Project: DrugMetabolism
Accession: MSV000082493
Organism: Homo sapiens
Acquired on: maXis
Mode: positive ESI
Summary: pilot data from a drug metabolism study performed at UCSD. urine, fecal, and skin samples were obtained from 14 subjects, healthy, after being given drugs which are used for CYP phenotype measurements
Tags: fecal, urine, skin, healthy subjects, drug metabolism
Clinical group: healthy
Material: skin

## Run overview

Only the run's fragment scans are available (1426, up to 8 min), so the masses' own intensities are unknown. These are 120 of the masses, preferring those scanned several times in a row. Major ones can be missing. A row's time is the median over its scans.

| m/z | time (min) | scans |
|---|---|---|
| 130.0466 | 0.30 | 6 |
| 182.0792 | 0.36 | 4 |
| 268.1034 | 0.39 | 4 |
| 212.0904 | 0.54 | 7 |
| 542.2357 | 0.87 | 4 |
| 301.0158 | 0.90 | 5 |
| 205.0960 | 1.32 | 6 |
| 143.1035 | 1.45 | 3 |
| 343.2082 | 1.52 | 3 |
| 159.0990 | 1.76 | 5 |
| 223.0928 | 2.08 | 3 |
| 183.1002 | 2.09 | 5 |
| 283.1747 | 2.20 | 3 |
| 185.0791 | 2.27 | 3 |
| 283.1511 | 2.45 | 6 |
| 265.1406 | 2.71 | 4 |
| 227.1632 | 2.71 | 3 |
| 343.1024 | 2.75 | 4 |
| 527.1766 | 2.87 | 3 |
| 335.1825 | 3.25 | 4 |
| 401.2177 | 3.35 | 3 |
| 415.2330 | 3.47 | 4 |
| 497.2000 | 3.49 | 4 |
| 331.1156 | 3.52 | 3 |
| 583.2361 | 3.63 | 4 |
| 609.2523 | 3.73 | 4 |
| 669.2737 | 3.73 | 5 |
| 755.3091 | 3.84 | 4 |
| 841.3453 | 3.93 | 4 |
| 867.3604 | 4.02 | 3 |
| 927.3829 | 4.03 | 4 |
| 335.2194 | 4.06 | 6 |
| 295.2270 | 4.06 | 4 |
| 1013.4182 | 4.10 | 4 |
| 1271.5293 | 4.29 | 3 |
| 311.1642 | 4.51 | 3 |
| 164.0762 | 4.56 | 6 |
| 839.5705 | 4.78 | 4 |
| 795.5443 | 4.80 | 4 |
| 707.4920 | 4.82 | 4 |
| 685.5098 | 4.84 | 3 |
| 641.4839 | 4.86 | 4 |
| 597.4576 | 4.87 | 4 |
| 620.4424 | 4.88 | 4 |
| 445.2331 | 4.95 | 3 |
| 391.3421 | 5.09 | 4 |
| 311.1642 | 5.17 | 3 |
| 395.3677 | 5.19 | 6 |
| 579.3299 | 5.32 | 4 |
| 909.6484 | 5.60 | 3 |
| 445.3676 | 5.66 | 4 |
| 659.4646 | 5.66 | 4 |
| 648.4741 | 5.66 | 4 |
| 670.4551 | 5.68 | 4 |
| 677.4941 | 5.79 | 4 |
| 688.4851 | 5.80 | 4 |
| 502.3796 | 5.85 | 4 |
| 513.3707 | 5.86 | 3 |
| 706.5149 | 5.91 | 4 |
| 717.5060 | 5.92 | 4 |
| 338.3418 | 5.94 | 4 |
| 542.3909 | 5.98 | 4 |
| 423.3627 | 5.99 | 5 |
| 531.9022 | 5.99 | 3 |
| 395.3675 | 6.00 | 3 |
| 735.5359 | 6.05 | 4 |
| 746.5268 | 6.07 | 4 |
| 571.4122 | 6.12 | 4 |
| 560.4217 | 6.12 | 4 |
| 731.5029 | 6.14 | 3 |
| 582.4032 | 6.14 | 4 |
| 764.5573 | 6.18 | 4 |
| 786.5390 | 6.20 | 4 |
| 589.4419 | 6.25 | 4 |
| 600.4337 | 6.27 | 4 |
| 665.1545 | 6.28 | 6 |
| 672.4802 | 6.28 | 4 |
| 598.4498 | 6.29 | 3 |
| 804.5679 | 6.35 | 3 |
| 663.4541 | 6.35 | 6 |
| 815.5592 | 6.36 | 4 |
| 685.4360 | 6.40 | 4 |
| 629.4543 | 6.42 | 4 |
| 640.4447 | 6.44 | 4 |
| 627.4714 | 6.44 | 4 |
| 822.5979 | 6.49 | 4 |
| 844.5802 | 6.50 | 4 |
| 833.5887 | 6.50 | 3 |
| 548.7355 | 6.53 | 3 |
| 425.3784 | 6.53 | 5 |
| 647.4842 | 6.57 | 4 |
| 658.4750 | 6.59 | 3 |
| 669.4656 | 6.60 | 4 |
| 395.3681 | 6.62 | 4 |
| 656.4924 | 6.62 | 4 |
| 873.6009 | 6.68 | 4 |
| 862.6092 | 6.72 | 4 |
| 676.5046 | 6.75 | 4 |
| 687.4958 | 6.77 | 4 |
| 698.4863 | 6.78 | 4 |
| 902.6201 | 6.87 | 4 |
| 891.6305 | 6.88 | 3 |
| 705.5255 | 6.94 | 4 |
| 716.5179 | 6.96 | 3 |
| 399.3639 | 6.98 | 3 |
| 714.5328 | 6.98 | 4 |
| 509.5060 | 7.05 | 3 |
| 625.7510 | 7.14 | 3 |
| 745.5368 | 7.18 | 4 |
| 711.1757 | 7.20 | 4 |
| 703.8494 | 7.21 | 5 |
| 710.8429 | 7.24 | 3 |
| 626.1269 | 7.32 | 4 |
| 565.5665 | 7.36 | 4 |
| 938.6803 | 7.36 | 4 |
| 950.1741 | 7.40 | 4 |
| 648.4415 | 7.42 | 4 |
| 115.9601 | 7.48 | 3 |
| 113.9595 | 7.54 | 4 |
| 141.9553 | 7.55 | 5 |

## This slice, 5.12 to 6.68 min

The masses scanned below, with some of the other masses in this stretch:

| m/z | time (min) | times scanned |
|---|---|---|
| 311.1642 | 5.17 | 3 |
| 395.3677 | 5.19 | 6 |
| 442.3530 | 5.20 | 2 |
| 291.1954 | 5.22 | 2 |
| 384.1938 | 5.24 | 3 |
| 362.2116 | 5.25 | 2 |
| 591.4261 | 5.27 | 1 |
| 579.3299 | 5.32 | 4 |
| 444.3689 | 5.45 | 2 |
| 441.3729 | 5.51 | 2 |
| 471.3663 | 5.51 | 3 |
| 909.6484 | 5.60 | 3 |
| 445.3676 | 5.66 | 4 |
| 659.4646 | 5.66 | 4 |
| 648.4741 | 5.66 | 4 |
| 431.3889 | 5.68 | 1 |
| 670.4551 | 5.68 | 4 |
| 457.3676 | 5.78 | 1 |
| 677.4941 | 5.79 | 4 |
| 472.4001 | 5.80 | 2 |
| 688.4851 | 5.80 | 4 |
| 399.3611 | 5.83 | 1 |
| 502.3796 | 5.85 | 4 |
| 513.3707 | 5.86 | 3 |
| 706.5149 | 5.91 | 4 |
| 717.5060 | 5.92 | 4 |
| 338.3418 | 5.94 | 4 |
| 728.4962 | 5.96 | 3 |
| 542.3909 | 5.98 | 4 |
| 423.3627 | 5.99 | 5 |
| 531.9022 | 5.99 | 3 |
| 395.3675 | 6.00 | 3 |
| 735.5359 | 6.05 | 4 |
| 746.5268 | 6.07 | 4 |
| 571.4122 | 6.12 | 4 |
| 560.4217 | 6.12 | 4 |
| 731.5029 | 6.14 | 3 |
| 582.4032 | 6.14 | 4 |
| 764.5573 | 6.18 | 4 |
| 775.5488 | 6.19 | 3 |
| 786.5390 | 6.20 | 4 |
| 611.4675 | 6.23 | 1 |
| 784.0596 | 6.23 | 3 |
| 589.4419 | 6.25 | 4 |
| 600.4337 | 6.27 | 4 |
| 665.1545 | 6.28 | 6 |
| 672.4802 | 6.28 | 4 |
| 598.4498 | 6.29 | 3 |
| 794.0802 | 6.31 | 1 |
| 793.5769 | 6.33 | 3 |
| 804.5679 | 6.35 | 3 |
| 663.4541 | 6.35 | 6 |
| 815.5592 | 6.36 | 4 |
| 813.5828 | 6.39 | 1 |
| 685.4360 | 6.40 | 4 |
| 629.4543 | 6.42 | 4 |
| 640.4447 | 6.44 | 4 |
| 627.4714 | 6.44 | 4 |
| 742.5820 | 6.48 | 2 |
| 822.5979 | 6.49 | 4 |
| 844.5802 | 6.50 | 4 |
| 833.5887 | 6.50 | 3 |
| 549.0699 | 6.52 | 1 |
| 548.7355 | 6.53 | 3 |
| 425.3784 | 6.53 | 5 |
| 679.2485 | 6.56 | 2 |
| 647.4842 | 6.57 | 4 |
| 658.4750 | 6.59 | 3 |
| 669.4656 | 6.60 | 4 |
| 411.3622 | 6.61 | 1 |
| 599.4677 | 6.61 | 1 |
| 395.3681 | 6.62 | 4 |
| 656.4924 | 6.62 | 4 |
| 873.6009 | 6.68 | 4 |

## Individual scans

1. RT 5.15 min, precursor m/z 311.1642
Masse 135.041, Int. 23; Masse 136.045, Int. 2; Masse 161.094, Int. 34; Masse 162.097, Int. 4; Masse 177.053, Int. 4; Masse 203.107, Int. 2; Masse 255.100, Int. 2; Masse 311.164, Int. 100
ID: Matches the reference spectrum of Avobenzone. Formula C20H22O3, ion [M+H]+, structure COc1ccc(C(=O)CC(=O)c2ccc(C(C)(C)C)cc2)cc1. Compound class: Phenylpropanoids and polyketides / Linear 1,3-diarylpropanoids.
Peak formulas, by exact mass:
  311.164 C20H23O3+ (precursor)
  255.100 C16H15O3+
  203.107 C13H15O2+
  177.053 C10H9O3+
  161.094 C11H13O+

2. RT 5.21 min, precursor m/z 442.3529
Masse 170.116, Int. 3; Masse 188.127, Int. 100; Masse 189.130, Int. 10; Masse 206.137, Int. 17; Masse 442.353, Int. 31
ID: C25H48NO5+; most likely C25H47NO5 as [M+H]+. No structure assigned. Estimated probability 0.97. Class: Fatty Acyls.
Peak formulas, by exact mass:
  442.353 C25H48NO5+ (precursor)
  206.137 C9H20NO4+
  188.127 C9H18NO3+

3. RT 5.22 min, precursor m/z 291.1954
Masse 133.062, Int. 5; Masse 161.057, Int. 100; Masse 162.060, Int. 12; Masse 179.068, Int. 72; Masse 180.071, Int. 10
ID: Level 2: Octinoxate | C18H26O3 | [M+H]+ | CCCCC(CC)COC(=O)C=Cc1ccc(OC)cc1. Class: Phenylpropanoids and polyketides > Cinnamic acids and derivatives.
Peak formulas, by exact mass:
  179.068 C10H11O3+

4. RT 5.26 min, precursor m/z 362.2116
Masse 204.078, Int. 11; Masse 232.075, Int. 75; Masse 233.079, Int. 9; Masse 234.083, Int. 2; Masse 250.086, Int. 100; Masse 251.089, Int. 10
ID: Putatively Octocrylene (C24H27NO2, [M+H]+): CCCCC(CC)COC(=O)C(C#N)=C(c1ccccc1)c1ccccc1. Class: Benzenoids / Benzene and substituted derivatives.
Peak formulas, by exact mass:
  250.086 C16H12NO2+
  232.075 C16H10NO+
  204.078 C15H10N+

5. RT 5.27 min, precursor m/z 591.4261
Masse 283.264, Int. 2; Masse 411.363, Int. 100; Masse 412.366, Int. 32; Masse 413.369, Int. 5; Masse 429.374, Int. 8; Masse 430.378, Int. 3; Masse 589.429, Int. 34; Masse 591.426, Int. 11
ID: C35H59O7+; most likely C35H58O7 as [M+H]+. No structure assigned. Estimated probability 0.95.
Peak formulas, by exact mass:
  591.426 C35H59O7+ (precursor)
  429.374 C29H49O2+
  411.363 C29H47O+
Chance of each structure for C35H58O7 [M+H]+:
  0.47 CCC(CCC(C)C1CCC2C3C(=O)C=C4CC(OC5OC(CO)C(O)C(O)C5O)CCC4(C)C3CCC12C)C(C)C
  0.53 none of these

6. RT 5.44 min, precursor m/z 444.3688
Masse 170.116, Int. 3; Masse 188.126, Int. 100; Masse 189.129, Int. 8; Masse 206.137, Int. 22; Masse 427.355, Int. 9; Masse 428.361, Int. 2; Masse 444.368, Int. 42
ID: C25H50NO5+; most likely C25H49NO5 as [M+H]+. No structure assigned. Estimated probability 0.99. Class: Fatty Acyls.
Peak formulas, by exact mass:
  444.368 C25H50NO5+ (precursor)
  206.137 C9H20NO4+
  188.126 C9H18NO3+
Chance of each structure for C25H49NO5 [M+H]+:
  0.21 CCCCCCCCCCCCCCCC(=O)OCCCNC(=O)C(O)C(C)(C)CO (in silico)
  0.06 CCCCCCCCCCCCCCCC(=O)OCC(C)(C)C(O)C(=O)NCCCO
  0.73 none of these

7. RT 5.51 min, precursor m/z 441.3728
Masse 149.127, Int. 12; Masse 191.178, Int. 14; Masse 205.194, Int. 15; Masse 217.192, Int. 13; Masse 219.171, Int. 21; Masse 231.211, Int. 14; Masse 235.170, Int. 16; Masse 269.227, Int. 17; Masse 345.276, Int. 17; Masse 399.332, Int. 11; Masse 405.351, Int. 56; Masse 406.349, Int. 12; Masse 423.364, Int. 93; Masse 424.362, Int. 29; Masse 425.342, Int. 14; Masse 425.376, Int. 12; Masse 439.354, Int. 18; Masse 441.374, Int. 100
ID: C30H49O2+; most likely C30H48O2 as [M+H]+. No structure assigned. Estimated probability 0.97.
Peak formulas, by exact mass:
  441.374 C30H49O2+ (precursor)
  425.342 C29H45O2+
  423.364 C30H47O+
  405.351 C30H45+
  345.276 C23H37O2+
  269.227 C20H29+
  235.170 C15H23O2+
  231.211 C17H27+
  217.192 C16H25+
  205.194 C15H25+
  191.178 C14H23+

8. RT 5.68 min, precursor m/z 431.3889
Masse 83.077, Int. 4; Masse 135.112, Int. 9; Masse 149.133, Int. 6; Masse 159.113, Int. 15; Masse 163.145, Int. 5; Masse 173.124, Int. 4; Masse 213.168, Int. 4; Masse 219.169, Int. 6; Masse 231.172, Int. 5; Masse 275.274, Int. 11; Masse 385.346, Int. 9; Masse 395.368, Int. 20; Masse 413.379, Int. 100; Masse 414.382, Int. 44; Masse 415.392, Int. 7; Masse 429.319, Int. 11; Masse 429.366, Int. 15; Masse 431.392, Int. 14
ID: Composition C29H51O2+; not identified further. Estimated probability 0.95.
Peak formulas, by exact mass:
  413.379 C29H49O+
  395.368 C29H47+
  385.346 C27H45O+
  275.274 C20H35+
  231.172 C16H23O+
  149.133 C11H17+

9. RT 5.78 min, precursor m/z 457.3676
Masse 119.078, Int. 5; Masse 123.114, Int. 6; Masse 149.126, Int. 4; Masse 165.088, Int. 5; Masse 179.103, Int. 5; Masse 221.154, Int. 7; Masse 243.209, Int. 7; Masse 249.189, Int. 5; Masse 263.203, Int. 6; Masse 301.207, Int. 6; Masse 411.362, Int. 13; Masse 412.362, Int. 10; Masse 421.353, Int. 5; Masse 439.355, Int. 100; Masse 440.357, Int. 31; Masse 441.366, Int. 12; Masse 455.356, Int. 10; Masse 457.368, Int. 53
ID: C30H49O3+; most likely C30H48O3 as [M+H]+. No structure assigned. Estimated probability 0.90.
Peak formulas, by exact mass:
  457.368 C30H49O3+ (precursor)
  439.355 C30H47O2+
  411.362 C29H47O+
  243.209 C18H27+
  221.154 C14H21O2+

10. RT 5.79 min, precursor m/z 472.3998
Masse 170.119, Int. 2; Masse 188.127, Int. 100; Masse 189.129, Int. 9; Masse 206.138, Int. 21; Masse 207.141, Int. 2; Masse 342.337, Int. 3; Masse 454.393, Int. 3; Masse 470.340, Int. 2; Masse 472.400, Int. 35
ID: C27H54NO5+; most likely C27H53NO5 as [M+H]+. No structure assigned. Estimated probability 0.99. Class: Fatty Acyls.
Peak formulas, by exact mass:
  472.400 C27H54NO5+ (precursor)
  206.138 C9H20NO4+
  188.127 C9H18NO3+
Chance of each structure for C27H53NO5 [M+H]+:
  0.20 CCCCCCCCCCCCCCCCCC(=O)OCCCNC(=O)C(O)C(C)(C)CO (in silico)
  0.80 none of these

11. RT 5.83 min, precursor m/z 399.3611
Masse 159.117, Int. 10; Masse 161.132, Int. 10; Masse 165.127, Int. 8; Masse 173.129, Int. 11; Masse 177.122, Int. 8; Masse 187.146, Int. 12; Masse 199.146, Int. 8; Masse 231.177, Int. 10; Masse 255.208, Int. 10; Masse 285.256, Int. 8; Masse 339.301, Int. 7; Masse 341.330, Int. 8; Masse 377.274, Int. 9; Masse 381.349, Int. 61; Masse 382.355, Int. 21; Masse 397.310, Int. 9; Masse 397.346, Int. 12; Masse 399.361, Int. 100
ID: Composition C28H47O+; not identified further. Estimated probability 0.92. Class: Steroids and steroid derivatives.
Peak formulas, by exact mass:
  399.361 C28H47O+ (precursor)
  381.349 C28H45+
  339.301 C25H39+
  285.256 C21H33+
  255.208 C19H27+
  199.146 C15H19+
  187.146 C14H19+
  165.127 C11H17O+
  161.132 C12H17+
  159.117 C12H15+
Chance of each structure for C28H46O [M+H]+:
  0.25 Dihydrotachysterol, CC1CCC(O)CC1=CC=C1CCCC2(C)C1CCC2C(C)C=CC(C)C(C)C
  0.19 ergosta-5,7-dien-3betabeta-ol, CC(C)C(C)CCC(C)C1CCC2C3=CC=C4CC(O)CCC4(C)C3CCC21C
  0.09 19-methyl-9,10-seco-5,7,10(19)-cholestatrien-3-ol, CC=C1CCC(O)CC1=CC=C1CCCC2(C)C1CCC2C(C)CCCC(C)C
  0.06 C=C(CCC(C)C1CCC2C3CCC4CC(O)CCC45CC35CCC12C)C(C)C
  0.03 CC(C)CCCC(C)C1CCC2C3=CC4CC45CC(O)CCC5(C)C3CCC21C
  0.38 none of these

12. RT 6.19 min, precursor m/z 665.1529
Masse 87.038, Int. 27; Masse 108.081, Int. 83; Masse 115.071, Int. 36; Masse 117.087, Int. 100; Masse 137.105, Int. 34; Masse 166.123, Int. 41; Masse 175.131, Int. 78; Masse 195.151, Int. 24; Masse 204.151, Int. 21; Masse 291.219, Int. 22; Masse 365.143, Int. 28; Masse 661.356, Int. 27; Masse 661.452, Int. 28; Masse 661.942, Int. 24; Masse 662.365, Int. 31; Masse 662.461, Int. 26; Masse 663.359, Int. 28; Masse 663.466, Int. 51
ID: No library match. Formula: undetermined. Small ions: 166.123 C10H16NO+, 108.081 C7H10N+.

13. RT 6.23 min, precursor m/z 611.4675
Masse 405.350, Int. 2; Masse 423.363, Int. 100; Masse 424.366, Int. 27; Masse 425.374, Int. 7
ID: C39H63O5+; most likely C39H62O5 as [M+H]+. No structure assigned. Estimated probability 0.74. Class: Prenol lipids.
Peak formulas, by exact mass:
  425.374 C30H49O+
  423.363 C30H47O+

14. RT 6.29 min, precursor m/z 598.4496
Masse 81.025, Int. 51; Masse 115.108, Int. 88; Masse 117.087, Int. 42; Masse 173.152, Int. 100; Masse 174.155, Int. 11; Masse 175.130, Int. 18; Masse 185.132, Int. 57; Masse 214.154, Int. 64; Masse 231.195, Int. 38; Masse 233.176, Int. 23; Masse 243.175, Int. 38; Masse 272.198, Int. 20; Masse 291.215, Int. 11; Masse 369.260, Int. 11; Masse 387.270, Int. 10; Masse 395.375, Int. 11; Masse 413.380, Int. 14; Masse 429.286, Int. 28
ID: Ion formula probably C30H64NO10+. This scan alone may not settle the call. Estimated probability 0.74.
Peak formulas, by exact mass:
  291.215 C15H31O5+
  272.198 C18H26NO+
  243.175 C17H23O+
  231.195 C13H27O3+
  185.132 C14H17+
  173.152 C10H21O2+

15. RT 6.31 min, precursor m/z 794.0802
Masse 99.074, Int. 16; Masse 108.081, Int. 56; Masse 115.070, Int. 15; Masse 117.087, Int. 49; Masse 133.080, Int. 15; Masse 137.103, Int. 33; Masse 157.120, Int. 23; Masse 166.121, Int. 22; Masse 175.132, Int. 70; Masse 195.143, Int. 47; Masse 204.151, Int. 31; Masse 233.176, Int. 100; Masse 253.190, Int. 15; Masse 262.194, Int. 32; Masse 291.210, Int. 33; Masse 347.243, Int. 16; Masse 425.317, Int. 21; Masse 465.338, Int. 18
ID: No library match. Formula: undetermined. Small ions: 108.081 C7H10N+.

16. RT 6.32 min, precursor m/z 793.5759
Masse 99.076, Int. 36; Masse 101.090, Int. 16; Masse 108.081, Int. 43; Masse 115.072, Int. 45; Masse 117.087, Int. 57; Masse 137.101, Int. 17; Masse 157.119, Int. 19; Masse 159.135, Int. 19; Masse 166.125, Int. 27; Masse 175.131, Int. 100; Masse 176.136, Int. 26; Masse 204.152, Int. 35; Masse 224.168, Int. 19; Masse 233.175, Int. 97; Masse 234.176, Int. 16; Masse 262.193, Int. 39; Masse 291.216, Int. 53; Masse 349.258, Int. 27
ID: Ion formula probably C44H83NaO8P+. This ion alone may not settle the call. Estimated probability 0.83.
Peak formulas, by exact mass:
  291.216 C15H31O5+
  233.175 C12H25O4+
  175.131 C9H19O3+

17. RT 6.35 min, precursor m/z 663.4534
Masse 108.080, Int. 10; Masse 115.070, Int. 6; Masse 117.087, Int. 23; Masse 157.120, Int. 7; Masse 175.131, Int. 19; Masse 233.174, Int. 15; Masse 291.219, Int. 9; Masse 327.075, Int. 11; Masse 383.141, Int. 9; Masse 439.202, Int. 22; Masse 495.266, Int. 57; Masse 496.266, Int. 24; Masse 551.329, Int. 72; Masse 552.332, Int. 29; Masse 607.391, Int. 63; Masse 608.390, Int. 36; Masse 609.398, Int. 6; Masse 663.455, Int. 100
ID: [M+H]+ of C42H63O4P. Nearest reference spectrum Tris(2,4-di-tert-butylphenyl)phosphate, CC(C)(C)c1ccc(OP(=O)(Oc2ccc(C(C)(C)C)cc2C(C)(C)C)Oc2ccc(C(C)(C)C)cc2C(C)(C)C)c(C(C)(C)C)c1; the fit is partial, so an isomer is as likely. Class: Organic phosphoric acids and derivatives.
Peak formulas, by exact mass:
  607.391 C38H56O4P+
  551.329 C34H48O4P+
  495.266 C30H40O4P+
  439.202 C26H32O4P+
  383.141 C22H24O4P+
  327.075 C18H16O4P+

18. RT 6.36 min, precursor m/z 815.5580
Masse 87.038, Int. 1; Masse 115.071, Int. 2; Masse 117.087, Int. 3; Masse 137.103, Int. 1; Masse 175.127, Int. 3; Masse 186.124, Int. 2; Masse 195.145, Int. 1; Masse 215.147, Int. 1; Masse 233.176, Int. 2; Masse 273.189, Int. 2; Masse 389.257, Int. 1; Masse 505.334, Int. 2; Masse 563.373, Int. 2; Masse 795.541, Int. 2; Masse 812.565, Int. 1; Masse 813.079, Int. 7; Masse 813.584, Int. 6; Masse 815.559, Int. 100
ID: Ion formula probably C46H81NaO8P+. This ion alone may not settle the call.

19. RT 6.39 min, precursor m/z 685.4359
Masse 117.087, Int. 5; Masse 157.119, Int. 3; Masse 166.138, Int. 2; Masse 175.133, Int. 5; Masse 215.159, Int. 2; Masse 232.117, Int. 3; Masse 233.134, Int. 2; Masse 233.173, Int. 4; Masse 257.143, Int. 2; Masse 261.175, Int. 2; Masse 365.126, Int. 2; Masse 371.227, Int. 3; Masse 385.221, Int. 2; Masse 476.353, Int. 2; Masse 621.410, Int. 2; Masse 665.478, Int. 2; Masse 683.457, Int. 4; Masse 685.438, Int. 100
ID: Comes out with scan 17, and together they fit one molecule, C42H63O4P, as [M+H]+ there and [M+Na]+ here. So this ion is probably C42H63NaO4P+.

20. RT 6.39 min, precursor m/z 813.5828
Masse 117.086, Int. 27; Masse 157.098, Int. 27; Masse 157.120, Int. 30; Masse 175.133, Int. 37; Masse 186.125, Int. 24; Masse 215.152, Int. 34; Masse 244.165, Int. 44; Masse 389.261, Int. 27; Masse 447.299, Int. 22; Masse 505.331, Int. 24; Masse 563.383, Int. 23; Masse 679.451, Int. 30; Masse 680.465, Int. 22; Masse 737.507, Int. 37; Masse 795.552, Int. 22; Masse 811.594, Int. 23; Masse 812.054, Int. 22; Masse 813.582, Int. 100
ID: Ion formula probably C47H83NaO7P+. This ion alone may not settle the call. Estimated probability 0.51.
Peak formulas, by exact mass:
  813.582 C47H83NaO7P+ (precursor)
  175.133 C9H19O3+
  157.120 C9H17O2+

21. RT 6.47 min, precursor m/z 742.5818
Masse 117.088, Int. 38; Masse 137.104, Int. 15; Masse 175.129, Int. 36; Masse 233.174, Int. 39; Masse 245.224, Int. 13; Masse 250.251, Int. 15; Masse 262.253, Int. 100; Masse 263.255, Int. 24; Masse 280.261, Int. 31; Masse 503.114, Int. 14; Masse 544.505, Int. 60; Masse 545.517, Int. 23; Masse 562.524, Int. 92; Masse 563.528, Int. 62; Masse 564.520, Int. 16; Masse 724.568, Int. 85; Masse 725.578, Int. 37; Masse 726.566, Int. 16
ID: C42H80NO9+; most likely C42H79NO9 as [M+H]+. No structure assigned. Estimated probability 0.95. Class: Sphingolipids.
Peak formulas, by exact mass:
  724.568 C42H78NO8+
  545.517 C33H69O5+
  544.505 C36H66NO2+
  280.261 C18H34NO+
  262.253 C18H32N+
  250.251 C17H32N+
  245.224 C18H29+
  233.174 C12H25O4+

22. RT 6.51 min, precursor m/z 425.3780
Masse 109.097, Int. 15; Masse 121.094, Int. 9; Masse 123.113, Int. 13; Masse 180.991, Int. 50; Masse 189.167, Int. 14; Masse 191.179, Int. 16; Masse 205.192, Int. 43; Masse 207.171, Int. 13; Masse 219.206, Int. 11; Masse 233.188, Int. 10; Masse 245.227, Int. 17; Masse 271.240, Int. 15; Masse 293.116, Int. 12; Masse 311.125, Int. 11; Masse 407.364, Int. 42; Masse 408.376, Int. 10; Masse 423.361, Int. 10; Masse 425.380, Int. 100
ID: Composition C30H49O+; not identified further.

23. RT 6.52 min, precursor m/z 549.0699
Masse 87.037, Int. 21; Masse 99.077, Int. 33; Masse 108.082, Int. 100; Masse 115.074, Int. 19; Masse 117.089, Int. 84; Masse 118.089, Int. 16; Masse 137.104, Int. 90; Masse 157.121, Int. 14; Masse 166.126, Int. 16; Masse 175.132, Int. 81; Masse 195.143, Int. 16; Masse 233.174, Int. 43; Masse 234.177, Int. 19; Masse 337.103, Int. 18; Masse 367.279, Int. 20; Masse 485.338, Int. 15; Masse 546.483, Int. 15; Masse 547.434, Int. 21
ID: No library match. Formula: undetermined. Small ions: 108.082 C7H10N+.

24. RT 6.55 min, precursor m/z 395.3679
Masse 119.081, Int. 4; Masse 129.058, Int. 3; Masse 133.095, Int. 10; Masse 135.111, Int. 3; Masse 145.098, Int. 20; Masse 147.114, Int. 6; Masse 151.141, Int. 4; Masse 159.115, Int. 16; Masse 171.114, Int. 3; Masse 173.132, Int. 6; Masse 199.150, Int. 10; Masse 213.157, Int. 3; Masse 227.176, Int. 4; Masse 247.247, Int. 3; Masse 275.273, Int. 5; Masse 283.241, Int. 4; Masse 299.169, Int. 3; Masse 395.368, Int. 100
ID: Ion formula probably C29H47+. This scan alone may not settle the call.

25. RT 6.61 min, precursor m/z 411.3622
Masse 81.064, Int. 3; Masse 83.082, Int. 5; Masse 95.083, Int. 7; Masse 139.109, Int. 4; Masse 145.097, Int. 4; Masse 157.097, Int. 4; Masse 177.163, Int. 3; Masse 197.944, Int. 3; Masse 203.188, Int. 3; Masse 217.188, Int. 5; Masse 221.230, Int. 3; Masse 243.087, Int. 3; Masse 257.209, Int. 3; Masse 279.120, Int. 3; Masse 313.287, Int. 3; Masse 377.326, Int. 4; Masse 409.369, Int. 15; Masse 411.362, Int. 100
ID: Ion formula probably C29H47O+. This scan alone may not settle the call.

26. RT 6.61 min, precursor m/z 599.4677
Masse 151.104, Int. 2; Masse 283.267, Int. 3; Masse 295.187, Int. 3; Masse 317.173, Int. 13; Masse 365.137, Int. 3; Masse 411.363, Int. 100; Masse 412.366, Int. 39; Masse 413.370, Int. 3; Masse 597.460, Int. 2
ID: C38H63O5+; most likely C38H62O5 as [M+H]+. No structure assigned. Estimated probability 0.72.
Peak formulas, by exact mass:
  411.363 C29H47O+
  317.173 C19H25O4+
Chance of each structure for C38H62O5 [M+H]+:
  0.15 CCC(CCC(C)C1CCC2C3C(=O)C=C4CC(OC(=O)CCCCCCCC(=O)O)CCC4(C)C3CCC12C)C(C)C (in silico)
  0.85 none of these

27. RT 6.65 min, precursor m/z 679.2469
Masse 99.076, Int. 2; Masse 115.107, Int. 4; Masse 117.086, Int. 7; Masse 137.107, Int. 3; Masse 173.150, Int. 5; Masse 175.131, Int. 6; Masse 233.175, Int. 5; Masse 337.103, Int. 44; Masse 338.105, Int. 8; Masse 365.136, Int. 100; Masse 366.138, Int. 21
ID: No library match. Formula: undetermined.

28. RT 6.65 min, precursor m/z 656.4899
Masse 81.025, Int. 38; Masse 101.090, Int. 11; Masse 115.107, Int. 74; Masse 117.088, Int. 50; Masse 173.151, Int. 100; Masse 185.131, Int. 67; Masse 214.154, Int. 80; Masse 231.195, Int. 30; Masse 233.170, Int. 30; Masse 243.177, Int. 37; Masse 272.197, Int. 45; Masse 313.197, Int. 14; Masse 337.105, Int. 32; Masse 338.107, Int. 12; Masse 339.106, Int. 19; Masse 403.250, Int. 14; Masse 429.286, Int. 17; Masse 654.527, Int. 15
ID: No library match. Formula: undetermined.

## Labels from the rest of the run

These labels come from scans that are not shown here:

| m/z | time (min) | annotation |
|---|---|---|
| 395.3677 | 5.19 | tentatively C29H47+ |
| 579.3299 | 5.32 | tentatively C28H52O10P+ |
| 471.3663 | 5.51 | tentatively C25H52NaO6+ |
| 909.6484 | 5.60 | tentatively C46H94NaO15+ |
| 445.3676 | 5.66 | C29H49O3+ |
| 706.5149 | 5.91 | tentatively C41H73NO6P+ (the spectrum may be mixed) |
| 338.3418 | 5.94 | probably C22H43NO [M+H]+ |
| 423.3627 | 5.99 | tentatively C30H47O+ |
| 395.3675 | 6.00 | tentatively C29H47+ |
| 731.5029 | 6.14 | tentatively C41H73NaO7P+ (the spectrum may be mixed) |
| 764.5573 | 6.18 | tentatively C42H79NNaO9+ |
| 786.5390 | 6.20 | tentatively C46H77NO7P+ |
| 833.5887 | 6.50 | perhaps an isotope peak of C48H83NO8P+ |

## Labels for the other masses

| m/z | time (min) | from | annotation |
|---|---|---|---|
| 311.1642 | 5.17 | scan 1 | putatively Avobenzone, C20H22O3 [M+H]+ |
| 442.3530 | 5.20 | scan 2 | probably C25H47NO5 [M+H]+ |
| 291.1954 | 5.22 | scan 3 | putatively Octinoxate, C18H26O3 [M+H]+, usually a lab contaminant |
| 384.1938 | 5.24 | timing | probably [M+Na]+ of the molecule that gives 362.2116 (putatively Octocrylene), usually a lab contaminant |
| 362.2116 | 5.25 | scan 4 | putatively Octocrylene, C24H27NO2 [M+H]+, usually a lab contaminant |
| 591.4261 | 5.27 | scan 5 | probably C35H58O7 [M+H]+ |
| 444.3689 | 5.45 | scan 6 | probably C25H49NO5 [M+H]+ |
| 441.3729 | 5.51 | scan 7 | probably C30H48O2 [M+H]+ |
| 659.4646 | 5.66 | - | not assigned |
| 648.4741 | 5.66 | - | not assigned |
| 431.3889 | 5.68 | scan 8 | C29H51O2+ |
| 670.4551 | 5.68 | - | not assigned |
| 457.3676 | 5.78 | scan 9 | probably C30H48O3 [M+H]+ |
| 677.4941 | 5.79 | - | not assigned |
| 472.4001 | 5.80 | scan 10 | probably C27H53NO5 [M+H]+ |
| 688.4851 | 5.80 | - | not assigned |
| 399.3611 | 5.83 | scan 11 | C28H47O+ |
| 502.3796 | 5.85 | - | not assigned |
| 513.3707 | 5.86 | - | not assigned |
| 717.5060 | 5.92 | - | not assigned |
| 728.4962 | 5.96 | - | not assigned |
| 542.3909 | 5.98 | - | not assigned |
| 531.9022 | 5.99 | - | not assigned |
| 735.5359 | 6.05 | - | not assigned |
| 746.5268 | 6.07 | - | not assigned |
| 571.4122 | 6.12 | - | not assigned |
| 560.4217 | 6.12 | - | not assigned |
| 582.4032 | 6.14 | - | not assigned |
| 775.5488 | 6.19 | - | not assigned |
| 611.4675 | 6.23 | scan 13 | probably C39H62O5 [M+H]+ |
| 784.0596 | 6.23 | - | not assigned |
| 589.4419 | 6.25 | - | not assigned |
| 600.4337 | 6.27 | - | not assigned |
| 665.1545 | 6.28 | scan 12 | not assigned |
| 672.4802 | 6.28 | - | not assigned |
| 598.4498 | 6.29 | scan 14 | tentatively C30H64NO10+ |
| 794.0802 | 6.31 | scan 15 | not assigned |
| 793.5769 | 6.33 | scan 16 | tentatively C44H83NaO8P+ |
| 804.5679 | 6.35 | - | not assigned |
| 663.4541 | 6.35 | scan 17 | tentatively Tris(2,4-di-tert-butylphenyl)phosphate or an isomer, C42H63O4P [M+H]+, usually a lab contaminant |
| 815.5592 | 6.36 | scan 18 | tentatively C46H81NaO8P+ |
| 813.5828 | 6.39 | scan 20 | tentatively C47H83NaO7P+ |
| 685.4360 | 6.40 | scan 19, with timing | probably [M+Na]+ of the molecule that gives 663.4541 (tentatively Tris(2,4-di-tert-butylphenyl)phosphate or an isomer), usually a lab contaminant |
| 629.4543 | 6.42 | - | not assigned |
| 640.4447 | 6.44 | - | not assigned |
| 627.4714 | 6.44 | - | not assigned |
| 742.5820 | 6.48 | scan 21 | probably C42H79NO9 [M+H]+ |
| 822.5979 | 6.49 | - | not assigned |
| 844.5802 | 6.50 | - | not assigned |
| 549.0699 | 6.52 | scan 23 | not assigned |
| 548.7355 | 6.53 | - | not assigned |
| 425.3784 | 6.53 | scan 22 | probably C30H49O+ |
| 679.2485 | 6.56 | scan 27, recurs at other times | not assigned (perhaps background, or a peak's tail) |
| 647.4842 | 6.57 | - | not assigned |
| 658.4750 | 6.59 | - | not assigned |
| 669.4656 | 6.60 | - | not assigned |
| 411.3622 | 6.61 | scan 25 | tentatively C29H47O+ |
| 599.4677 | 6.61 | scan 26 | probably C38H62O5 [M+H]+ |
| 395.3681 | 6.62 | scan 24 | tentatively C29H47+ |
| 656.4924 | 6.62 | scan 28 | not assigned |
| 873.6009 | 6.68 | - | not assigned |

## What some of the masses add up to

- At 5.25 min, 2 masses probably come from one molecule, putatively Octocrylene (C24H27NO2), usually a lab contaminant: 362.2116 [M+H]+ and 384.1938 [M+Na]+.
- At 6.35 min, 2 masses probably come from one molecule, tentatively Tris(2,4-di-tert-butylphenyl)phosphate or an isomer (C42H63O4P), usually a lab contaminant: 663.4541 [M+H]+ and 685.4360 [M+Na]+.